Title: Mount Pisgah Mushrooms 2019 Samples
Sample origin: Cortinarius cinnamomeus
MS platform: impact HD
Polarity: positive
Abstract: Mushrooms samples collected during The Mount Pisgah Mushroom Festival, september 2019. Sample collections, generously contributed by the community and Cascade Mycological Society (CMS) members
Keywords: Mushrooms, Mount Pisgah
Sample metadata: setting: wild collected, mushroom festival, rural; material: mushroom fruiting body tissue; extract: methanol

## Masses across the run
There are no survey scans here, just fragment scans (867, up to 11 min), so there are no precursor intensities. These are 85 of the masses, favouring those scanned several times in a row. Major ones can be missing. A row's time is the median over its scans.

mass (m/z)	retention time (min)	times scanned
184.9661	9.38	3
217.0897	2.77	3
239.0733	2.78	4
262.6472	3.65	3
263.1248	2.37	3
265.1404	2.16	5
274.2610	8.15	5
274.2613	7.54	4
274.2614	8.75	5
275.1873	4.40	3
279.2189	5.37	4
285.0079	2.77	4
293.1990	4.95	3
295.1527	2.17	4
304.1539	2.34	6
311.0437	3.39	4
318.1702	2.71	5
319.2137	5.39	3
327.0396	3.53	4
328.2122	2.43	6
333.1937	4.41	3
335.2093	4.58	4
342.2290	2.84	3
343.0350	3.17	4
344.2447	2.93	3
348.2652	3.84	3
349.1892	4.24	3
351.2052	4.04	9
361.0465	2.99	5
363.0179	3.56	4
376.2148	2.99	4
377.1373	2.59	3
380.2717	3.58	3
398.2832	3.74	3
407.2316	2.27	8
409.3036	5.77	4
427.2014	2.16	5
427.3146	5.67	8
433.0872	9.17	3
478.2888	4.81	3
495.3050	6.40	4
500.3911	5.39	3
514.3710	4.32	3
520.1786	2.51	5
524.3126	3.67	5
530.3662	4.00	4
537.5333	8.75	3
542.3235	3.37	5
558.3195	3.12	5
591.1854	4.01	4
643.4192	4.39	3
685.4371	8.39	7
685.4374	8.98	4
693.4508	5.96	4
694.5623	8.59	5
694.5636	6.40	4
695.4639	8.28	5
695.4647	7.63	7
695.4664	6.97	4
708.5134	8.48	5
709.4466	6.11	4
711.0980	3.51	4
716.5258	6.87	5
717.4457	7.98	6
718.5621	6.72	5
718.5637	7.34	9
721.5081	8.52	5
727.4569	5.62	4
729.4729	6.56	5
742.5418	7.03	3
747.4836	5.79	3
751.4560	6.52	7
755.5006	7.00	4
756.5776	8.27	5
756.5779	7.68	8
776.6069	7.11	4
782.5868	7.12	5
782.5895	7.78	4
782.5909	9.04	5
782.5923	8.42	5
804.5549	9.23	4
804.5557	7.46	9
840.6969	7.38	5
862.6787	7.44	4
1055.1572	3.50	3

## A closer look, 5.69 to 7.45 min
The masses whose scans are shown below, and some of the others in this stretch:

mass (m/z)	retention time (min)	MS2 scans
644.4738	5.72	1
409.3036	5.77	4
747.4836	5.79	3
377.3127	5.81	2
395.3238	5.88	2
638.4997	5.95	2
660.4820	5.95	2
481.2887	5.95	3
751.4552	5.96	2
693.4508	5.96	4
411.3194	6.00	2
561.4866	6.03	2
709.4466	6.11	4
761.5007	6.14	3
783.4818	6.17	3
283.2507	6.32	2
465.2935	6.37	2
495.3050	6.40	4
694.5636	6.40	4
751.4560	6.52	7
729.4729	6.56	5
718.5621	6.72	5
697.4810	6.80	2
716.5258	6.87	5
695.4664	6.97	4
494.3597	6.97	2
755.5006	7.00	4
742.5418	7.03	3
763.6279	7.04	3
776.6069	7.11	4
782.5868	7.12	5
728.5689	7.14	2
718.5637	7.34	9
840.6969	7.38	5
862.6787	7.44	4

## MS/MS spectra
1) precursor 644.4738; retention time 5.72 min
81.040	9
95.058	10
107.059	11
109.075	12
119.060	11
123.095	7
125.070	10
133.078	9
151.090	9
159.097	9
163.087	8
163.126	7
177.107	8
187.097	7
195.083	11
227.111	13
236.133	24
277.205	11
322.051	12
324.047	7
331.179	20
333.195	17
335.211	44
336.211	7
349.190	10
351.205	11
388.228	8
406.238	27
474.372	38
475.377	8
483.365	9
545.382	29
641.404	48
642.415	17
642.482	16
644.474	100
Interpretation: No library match. No confident formula. Fragments with one fitting formula: 119.060 C7H7N2+.

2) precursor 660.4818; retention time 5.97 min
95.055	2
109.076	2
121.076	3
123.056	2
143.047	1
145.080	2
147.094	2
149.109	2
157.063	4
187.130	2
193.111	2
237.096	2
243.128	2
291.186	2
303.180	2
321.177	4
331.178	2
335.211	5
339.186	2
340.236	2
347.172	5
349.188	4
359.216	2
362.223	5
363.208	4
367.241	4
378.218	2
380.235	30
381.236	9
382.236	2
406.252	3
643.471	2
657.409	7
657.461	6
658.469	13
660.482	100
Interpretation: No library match. No confident formula. Fragments with one fitting formula: 121.076 C7H9N2+, 109.076 C6H9N2+.

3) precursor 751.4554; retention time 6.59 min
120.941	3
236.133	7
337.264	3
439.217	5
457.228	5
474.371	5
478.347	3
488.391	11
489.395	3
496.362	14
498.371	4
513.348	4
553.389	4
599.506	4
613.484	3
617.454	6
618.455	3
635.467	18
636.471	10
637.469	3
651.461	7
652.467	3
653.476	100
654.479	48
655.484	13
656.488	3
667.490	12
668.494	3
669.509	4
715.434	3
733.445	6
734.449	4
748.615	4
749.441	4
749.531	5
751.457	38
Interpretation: Ion formula probably C39H69NaO10P+. This ion alone may not settle the call.

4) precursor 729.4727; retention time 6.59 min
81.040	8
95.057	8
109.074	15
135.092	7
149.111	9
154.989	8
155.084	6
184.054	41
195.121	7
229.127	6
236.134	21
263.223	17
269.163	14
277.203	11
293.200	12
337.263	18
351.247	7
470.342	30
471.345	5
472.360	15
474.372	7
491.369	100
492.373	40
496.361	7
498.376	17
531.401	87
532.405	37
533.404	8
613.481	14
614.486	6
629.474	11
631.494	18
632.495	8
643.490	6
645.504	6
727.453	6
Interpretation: Ion formula probably C39H70O10P+. This ion alone may not settle the call.

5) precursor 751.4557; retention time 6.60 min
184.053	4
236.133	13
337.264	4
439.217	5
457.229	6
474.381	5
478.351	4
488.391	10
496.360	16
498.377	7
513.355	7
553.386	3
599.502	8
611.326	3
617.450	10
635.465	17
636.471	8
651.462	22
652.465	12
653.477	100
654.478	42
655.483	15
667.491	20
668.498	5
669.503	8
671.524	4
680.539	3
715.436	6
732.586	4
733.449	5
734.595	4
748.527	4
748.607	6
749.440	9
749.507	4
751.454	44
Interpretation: Ion formula probably C39H69NaO10P+. This ion alone may not settle the call.

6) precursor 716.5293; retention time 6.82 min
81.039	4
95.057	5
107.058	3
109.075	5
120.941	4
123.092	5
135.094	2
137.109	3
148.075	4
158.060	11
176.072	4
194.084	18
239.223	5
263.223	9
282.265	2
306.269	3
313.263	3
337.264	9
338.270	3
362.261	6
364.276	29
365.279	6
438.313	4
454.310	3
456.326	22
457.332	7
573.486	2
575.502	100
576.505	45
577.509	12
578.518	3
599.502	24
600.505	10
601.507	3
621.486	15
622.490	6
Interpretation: Ion formula probably C39H75NO8P+. (p = 0.85). Class: Glycerophospholipids.
Peaks:
- 158.060 C10H8NO+
- 575.502 C37H67O4+
- 621.486 C34H70O7P+ (loss of C5H5NO)

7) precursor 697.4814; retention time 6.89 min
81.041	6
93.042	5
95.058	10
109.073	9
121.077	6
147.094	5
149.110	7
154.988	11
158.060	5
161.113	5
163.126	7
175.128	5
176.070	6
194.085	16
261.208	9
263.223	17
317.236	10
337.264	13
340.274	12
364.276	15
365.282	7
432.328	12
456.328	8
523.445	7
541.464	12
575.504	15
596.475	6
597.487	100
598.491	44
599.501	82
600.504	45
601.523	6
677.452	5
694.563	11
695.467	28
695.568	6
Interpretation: Likely formula C39H69O8P ([M+H]+, ion C39H70O8P+). (p = 0.88). Class: Glycerophospholipids.
Peaks:
- 263.223 C14H31O4+
- 364.276 C26H36O+•
- 541.464 C36H61O3+
- 575.504 C37H67O4+
- 597.487 C39H65O4+
- 599.501 C39H67O4+ (loss of H3PO4)

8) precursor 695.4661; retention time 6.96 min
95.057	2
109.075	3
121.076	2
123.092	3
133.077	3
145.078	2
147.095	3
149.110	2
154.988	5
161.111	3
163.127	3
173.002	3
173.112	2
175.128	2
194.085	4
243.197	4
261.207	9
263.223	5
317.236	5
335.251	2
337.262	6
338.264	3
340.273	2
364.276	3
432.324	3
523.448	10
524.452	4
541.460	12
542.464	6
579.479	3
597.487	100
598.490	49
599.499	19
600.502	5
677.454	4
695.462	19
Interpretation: Ion formula probably C39H68O8P+. (p = 0.60).
Peaks:
- 154.988 C6H4O3P+
- 261.207 C14H29O4+
- 263.223 C14H31O4+
- 541.460 C36H61O3+
- 597.487 C39H65O4+ (loss of H3PO4)
- 695.462 precursor

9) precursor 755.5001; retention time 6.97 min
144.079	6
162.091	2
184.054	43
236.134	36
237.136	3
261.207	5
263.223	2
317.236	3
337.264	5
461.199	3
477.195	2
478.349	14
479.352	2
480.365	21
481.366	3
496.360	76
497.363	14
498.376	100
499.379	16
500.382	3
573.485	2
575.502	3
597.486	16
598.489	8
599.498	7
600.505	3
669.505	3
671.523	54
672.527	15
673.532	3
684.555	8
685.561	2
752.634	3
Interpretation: Ion formula probably C41H71O12+. This ion alone may not settle the call.

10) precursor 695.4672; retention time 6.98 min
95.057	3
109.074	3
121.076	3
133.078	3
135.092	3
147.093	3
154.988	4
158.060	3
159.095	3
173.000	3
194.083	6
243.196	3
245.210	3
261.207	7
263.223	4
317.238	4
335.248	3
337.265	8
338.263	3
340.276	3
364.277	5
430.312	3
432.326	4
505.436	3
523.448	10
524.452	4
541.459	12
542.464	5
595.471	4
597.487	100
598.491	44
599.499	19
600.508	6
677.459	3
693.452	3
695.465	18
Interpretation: Ion formula probably C39H68O8P+. (p = 0.60).
Peaks:
- 261.207 C14H29O4+
- 541.459 C36H61O3+
- 597.487 C39H65O4+ (loss of H3PO4)
- 695.465 precursor

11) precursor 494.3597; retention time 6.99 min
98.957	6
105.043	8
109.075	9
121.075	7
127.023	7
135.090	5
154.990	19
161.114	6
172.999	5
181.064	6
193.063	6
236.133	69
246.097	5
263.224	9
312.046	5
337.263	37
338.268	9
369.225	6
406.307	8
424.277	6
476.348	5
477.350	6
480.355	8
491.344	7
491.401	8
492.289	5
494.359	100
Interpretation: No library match. No confident formula. Fragments with one fitting formula: 121.075 C7H9N2+, 109.075 C6H9N2+.

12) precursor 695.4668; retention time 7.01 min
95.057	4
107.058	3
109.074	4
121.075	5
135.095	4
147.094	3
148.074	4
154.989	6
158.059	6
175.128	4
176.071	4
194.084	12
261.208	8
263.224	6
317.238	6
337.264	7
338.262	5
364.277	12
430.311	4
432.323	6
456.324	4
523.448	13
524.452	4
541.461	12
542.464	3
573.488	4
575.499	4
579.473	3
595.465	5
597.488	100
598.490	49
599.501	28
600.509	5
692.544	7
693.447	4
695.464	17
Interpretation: Ion formula probably C39H68O8P+. (p = 0.60).
Peaks:
- 154.989 C6H4O3P+
- 364.277 C26H36O+•
- 541.461 C36H61O3+
- 597.488 C39H65O4+ (loss of H3PO4)
- 599.501 C39H67O4+ (loss of HO4P)
- 695.464 precursor

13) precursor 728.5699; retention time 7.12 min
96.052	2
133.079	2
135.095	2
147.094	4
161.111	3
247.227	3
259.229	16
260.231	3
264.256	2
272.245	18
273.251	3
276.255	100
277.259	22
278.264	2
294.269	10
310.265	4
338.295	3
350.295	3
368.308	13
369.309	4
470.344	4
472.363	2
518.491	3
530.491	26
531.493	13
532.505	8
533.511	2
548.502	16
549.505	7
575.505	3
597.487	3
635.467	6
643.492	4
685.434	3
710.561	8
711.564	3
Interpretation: Ion formula probably C41H78NO9+. A better scan would help confirm this.

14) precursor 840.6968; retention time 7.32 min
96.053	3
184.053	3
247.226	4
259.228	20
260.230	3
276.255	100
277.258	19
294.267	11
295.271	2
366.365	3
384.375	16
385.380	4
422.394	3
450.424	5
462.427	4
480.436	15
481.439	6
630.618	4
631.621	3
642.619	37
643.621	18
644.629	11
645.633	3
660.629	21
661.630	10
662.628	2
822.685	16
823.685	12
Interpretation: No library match. No confident formula. Mass differences fit H2O to 822.685, C6H12O6 to 660.629.

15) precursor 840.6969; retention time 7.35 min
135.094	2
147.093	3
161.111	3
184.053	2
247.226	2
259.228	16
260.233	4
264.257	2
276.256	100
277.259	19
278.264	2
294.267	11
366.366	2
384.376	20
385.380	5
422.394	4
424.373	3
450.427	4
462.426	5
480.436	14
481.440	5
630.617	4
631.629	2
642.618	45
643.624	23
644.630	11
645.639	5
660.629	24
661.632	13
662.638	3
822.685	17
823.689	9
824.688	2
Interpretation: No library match. No confident formula. Mass differences fit H2O to 822.685, C6H12O6 to 660.629.

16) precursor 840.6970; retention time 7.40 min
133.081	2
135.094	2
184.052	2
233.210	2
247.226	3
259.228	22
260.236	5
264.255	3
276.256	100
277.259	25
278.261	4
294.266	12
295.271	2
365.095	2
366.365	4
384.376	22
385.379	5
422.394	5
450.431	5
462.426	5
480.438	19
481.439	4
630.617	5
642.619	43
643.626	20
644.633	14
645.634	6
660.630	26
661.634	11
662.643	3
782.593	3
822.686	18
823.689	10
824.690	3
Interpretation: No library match. No confident formula. Mass differences fit H2O to 822.686, C6H12O6 to 660.630.

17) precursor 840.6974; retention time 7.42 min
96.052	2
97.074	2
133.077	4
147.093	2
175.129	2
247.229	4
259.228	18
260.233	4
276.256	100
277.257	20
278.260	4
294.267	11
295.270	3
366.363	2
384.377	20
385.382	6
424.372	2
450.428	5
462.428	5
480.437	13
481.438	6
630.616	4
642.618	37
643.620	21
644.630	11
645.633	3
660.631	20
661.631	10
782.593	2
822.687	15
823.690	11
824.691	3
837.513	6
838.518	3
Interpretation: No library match. No confident formula. Mass differences fit H2O to 822.687, C6H12O6 to 660.631.

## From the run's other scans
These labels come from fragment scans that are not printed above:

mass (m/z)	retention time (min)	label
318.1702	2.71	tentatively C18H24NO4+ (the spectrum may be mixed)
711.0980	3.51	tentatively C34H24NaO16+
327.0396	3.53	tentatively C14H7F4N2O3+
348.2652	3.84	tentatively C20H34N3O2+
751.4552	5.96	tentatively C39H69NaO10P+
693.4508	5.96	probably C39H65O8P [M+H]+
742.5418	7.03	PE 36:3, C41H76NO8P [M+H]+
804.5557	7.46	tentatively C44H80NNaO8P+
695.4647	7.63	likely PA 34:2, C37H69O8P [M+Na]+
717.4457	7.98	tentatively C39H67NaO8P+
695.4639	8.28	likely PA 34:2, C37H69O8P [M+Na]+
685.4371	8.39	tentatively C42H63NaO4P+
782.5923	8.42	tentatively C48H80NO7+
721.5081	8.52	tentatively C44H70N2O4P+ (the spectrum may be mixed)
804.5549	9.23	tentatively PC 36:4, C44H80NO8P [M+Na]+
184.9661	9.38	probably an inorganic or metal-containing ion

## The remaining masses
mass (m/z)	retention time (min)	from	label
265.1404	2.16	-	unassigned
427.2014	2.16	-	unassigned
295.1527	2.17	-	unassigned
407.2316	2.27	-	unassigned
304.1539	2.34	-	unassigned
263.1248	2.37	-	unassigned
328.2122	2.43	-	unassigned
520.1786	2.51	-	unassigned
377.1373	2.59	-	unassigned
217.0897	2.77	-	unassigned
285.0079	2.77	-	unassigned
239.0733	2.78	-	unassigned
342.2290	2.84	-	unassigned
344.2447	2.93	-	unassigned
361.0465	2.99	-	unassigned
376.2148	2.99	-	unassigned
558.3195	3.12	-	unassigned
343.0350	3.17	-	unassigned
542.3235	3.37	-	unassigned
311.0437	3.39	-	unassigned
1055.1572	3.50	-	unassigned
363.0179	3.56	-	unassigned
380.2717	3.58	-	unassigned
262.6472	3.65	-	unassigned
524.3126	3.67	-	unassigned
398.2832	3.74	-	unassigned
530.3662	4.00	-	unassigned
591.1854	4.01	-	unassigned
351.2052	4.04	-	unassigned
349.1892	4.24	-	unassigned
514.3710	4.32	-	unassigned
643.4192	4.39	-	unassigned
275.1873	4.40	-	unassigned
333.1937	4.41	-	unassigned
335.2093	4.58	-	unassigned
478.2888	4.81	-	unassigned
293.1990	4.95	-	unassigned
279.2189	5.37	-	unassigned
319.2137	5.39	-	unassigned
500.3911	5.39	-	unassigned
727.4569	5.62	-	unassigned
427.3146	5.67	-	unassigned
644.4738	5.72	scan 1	unassigned
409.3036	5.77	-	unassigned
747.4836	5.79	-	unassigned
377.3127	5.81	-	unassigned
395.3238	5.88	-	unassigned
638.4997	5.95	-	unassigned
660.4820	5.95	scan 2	unassigned
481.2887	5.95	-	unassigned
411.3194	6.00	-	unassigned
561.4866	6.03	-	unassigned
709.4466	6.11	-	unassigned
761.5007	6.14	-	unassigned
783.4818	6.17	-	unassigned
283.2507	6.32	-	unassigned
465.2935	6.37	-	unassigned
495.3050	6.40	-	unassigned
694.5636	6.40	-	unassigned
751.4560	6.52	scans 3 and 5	tentatively C39H69NaO10P+
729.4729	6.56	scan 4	tentatively C39H70O10P+
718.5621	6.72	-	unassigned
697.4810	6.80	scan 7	probably C39H69O8P [M+H]+
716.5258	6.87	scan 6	tentatively C39H75NO8P+
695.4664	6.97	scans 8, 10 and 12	tentatively C39H68O8P+
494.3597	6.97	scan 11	unassigned
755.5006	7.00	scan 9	tentatively C41H71O12+
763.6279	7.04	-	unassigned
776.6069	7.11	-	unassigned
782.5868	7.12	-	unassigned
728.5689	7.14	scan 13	tentatively C41H78NO9+
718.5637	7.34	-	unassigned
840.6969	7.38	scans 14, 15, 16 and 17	unassigned
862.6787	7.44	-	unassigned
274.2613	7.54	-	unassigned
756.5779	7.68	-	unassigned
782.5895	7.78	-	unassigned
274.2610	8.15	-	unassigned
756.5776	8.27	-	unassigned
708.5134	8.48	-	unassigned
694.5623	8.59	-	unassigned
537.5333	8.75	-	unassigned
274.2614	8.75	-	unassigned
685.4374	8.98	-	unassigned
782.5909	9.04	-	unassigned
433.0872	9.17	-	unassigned